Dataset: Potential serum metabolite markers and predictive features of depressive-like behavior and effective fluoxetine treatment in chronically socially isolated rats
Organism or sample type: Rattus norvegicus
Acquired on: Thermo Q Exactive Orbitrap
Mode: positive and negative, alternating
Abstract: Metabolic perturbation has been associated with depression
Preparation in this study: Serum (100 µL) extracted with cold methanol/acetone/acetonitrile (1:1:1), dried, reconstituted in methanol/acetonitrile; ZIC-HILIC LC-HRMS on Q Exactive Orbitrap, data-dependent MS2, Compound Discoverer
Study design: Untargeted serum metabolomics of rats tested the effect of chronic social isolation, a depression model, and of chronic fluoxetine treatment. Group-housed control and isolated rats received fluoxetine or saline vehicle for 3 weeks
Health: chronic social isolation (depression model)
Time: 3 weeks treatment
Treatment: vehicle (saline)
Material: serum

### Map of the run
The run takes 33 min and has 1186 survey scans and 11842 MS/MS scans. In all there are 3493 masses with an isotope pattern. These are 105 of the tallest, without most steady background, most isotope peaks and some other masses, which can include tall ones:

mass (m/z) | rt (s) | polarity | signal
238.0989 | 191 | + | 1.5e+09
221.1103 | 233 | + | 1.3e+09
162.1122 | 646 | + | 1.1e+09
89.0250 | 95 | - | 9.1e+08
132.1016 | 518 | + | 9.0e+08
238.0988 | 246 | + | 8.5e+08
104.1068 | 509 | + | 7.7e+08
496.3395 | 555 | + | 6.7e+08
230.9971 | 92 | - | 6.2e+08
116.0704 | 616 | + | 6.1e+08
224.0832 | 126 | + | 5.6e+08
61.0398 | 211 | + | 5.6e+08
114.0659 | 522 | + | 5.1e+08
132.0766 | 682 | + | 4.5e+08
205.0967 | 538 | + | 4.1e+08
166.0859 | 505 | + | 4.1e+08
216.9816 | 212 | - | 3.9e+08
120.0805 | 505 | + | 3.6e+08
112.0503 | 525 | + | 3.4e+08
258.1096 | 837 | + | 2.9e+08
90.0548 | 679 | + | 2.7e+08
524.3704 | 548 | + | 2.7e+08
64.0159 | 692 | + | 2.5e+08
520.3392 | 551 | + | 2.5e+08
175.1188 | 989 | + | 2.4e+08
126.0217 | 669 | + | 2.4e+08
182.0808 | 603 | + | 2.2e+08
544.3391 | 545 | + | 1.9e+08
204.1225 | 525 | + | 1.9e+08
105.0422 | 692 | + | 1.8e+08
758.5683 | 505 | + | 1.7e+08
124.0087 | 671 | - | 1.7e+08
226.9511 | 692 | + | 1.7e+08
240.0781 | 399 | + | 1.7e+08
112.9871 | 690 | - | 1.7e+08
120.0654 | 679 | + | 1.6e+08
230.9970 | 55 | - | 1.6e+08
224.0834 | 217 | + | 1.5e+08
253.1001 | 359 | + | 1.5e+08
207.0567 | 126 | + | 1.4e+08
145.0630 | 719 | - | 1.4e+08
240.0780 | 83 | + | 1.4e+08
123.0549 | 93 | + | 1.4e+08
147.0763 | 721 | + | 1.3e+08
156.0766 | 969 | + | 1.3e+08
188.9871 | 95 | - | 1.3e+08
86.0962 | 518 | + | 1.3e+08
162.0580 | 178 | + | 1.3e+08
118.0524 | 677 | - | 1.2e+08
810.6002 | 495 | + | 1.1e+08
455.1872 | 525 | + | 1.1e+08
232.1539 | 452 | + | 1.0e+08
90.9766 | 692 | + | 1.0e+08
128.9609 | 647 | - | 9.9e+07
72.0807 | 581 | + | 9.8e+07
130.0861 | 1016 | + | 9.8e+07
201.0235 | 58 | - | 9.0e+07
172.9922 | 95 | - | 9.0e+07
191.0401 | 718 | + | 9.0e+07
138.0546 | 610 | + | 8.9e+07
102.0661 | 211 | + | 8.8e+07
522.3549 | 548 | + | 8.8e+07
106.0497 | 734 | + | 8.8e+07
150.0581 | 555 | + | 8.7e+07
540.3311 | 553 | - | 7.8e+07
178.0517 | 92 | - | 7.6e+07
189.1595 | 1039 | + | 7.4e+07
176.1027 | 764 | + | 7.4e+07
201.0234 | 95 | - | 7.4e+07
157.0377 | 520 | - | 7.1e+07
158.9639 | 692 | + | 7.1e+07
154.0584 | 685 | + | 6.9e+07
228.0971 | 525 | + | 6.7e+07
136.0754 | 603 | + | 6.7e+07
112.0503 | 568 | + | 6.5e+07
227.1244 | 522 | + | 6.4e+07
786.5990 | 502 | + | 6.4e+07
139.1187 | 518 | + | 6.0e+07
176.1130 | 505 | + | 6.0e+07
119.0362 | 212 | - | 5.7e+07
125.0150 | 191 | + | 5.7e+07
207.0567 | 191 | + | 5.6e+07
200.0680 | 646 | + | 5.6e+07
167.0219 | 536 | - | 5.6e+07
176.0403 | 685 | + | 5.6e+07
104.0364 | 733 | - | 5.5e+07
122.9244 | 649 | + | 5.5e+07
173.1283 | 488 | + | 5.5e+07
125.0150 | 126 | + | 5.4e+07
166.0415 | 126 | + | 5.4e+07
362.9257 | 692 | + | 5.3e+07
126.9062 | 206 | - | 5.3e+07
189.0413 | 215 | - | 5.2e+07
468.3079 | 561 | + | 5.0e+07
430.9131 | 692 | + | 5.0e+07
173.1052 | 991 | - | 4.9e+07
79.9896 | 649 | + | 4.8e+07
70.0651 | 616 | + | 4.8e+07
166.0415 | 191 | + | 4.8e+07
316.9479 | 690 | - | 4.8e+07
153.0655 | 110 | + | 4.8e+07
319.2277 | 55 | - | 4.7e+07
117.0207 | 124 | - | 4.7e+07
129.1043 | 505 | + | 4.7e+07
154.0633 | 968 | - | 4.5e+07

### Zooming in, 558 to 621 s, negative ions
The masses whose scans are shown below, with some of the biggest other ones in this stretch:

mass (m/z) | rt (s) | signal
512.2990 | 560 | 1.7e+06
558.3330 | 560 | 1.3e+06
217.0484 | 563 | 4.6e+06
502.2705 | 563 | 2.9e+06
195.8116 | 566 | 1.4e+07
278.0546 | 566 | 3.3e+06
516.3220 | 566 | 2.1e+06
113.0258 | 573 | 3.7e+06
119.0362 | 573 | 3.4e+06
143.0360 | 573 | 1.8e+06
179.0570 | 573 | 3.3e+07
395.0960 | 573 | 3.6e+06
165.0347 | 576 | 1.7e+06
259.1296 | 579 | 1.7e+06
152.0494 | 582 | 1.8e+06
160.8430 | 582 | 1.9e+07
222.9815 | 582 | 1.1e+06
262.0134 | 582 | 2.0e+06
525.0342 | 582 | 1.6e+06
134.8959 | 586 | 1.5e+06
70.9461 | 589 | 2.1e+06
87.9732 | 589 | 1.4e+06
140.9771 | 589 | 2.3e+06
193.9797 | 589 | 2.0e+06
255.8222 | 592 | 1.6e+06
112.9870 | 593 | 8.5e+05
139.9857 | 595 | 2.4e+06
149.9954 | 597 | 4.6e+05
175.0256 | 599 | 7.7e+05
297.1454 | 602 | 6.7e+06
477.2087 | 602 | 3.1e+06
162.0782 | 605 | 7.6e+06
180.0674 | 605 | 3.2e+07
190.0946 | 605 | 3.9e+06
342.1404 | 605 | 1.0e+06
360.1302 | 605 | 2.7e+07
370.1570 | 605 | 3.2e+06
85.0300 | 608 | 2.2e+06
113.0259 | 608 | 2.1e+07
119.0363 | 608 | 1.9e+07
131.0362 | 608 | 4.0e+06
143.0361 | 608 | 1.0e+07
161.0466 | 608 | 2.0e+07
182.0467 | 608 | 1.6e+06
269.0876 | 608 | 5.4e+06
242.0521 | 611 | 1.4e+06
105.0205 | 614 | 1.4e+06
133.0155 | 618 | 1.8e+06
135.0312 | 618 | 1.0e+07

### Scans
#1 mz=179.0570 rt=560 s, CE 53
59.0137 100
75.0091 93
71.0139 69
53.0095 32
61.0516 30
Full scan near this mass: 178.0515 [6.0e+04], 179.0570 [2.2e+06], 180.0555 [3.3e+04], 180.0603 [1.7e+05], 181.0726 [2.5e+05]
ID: Assigned product ions: 71.0139 C3H3O2-, 59.0137 C2H3O2-. Ion formula C7H7N4O2-; adduct and structure open.

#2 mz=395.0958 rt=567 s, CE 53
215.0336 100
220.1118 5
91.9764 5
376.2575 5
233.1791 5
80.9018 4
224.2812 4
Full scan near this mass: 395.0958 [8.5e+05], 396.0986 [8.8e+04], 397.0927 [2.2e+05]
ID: Neutral losses: C6H12O6 to 215.0336.

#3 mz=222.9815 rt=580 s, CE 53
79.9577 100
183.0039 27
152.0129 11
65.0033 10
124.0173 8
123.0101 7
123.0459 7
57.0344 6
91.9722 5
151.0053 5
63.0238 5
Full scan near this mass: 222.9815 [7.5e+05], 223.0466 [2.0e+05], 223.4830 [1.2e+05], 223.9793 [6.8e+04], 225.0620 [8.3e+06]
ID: Unassigned.

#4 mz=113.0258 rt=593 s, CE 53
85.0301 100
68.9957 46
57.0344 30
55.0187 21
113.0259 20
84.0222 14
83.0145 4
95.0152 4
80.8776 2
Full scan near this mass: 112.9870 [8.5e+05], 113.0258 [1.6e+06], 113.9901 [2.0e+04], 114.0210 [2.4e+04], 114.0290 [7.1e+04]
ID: No confident match or formula.

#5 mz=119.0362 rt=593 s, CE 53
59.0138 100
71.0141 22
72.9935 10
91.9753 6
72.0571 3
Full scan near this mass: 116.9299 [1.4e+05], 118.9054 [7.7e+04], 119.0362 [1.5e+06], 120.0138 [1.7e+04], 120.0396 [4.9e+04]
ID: Tentative composition C5H3N4-. Another ion of the same compound would help confirm this. Some main peaks are unassigned, so the spectrum may be mixed.

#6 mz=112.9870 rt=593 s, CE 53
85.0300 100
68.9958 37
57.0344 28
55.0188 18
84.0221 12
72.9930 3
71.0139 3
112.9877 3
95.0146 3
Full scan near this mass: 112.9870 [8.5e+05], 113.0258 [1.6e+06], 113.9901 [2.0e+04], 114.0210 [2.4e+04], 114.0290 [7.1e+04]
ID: No confident match or formula. The spectrum may be mixed.

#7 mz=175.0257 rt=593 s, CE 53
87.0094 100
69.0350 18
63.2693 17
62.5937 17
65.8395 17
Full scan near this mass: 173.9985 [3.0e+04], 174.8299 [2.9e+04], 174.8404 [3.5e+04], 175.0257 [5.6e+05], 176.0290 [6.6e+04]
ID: Fragment formulas: 87.0094 C3H3O3-, 69.0350 C4H5O-. Tentative composition C6H7O6-.

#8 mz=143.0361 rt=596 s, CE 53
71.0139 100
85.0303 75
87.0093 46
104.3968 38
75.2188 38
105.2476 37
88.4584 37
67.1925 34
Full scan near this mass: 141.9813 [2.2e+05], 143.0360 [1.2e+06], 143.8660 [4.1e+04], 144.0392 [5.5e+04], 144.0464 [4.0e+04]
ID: Fragment formulas: 87.0093 C3H3O3-, 85.0303 C4H5O2-, 71.0139 C3H3O2-. Tentative composition C6H7O4-.

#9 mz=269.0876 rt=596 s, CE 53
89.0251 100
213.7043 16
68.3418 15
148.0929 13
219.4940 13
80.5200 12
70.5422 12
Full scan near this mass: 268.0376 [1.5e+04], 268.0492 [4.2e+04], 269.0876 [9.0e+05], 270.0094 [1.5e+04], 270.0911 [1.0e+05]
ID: Ion formula C9H17O9-; adduct and structure open. This scan alone may not settle the call.

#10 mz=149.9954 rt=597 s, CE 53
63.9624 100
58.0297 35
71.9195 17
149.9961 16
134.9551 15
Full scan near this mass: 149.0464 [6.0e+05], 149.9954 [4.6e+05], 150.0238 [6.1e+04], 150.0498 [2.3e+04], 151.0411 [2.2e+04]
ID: Likely inorganic or metal-containing ion.

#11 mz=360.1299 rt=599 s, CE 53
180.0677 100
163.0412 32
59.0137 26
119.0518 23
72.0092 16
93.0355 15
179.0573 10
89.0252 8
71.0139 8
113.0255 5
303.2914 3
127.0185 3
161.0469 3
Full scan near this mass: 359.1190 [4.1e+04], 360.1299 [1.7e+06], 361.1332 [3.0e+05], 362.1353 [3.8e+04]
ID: Neutral losses: C6H12O6 to 180.0677.

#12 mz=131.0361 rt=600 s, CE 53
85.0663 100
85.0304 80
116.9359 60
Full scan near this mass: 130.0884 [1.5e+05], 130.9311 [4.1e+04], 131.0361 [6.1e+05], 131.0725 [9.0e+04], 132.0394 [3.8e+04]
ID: Tentative composition C6H3N4-.

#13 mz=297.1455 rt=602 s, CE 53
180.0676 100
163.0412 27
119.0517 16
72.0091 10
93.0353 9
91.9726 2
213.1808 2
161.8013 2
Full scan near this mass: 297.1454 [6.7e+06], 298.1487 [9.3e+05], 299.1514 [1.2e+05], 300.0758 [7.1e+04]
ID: Candidate ion formulas, none certain: C14H21N2O5- 0.70. The first would be C14H22N2O5 as [M-H]-. Under C14H21N2O5-: assigned product ions: 180.0676 C9H10NO3-, 163.0412 C9H7O3-, 93.0353 C6H5O-, 72.0091 C2H2NO2-.

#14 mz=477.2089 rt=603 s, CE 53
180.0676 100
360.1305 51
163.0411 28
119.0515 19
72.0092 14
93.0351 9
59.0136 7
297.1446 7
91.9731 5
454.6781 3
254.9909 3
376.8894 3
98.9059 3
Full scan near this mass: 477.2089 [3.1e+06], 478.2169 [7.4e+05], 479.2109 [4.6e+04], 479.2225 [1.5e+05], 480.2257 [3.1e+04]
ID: No confident match or formula.

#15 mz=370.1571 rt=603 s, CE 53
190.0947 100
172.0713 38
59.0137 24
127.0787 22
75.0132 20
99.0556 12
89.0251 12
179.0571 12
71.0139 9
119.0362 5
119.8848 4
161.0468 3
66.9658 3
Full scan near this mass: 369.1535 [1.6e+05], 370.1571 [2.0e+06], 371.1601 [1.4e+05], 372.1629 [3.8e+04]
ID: Neutral losses: C6H12O6 to 190.0947.

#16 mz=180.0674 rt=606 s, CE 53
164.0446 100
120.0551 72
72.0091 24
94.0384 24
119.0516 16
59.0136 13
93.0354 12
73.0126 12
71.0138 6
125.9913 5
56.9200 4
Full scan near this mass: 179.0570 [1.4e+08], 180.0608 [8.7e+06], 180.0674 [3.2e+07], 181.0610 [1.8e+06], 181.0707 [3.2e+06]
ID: Not annotated.

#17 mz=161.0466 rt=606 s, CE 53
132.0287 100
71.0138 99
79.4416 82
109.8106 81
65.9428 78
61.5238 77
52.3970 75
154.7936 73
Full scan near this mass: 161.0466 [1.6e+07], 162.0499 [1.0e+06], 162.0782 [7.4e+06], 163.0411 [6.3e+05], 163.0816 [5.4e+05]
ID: Tentative composition C7H5N4O-. Another ion of the same compound would help confirm this. Some main peaks are unassigned, so the spectrum may be mixed.

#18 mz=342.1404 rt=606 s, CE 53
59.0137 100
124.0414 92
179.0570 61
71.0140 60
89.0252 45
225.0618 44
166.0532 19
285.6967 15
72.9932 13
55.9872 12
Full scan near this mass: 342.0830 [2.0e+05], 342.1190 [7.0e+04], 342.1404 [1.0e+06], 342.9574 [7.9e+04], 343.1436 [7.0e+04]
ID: Not annotated.

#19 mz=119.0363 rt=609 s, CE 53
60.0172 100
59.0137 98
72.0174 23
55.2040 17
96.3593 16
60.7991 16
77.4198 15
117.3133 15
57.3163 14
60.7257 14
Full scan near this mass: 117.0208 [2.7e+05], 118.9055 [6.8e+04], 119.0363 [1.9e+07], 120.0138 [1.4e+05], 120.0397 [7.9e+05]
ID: Tentative composition C5H3N4-. Another ion of the same compound would help confirm this. Some main peaks are unassigned, so the spectrum may be mixed.

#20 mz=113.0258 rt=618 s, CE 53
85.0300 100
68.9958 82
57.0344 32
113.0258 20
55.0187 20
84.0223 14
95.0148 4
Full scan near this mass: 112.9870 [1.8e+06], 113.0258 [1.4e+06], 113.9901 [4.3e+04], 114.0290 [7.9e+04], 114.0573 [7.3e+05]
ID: Unknown. The spectrum may be mixed.

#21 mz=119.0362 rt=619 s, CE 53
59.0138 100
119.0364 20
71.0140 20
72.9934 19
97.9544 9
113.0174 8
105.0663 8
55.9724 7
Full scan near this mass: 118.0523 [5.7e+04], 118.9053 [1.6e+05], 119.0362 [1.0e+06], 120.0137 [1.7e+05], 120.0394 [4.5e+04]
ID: Tentative composition C5H3N4-. Another ion of the same compound would help confirm this. Some main peaks are unassigned, so the spectrum may be mixed.

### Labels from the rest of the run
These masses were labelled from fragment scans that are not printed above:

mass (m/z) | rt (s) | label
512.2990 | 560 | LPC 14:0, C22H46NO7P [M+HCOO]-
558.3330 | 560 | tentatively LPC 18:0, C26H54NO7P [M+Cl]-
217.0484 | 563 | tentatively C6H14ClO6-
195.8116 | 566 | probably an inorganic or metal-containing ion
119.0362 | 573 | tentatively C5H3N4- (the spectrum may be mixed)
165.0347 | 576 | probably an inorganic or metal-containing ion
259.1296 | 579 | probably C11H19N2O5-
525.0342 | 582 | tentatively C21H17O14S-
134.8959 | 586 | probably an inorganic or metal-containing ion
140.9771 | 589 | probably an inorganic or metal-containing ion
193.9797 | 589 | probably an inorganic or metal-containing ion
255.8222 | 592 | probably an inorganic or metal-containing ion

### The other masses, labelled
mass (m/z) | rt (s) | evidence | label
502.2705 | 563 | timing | probably [M+Cl]- of the molecule that gives 512.2990 (LPC 14:0)
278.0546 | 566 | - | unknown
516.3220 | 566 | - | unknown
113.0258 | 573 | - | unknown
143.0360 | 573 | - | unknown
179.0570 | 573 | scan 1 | C7H7N4O2-
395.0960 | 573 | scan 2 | unknown
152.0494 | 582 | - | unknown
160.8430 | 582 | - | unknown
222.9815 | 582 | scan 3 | unknown
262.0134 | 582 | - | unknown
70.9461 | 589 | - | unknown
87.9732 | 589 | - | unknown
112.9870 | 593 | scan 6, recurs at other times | unknown (perhaps background, or a peak's tail)
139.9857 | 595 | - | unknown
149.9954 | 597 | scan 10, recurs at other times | probably an inorganic or metal-containing ion (perhaps background, or a peak's tail)
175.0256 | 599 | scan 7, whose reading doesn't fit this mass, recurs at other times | unknown (perhaps background, or a peak's tail)
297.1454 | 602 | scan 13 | unknown
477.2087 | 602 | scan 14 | unknown
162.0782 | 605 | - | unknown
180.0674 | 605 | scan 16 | unknown
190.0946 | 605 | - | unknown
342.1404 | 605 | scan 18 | unknown
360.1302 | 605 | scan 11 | unknown
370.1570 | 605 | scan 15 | unknown
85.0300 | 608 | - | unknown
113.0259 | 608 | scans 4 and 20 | unknown
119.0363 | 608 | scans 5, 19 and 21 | tentatively C5H3N4- (the spectrum may be mixed)
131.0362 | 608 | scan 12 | tentatively C6H3N4-
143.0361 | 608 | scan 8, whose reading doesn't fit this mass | unknown
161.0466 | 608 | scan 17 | tentatively C7H5N4O- (the spectrum may be mixed)
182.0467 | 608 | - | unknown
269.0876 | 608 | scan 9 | probably C9H17O9-
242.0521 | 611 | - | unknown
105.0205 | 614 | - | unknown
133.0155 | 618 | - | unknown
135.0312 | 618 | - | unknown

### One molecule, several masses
- At 560 s, 2 masses probably come from one molecule, LPC 14:0 (C22H46NO7P): 512.2990 [M+HCOO]- and 502.2705 [M+Cl]-.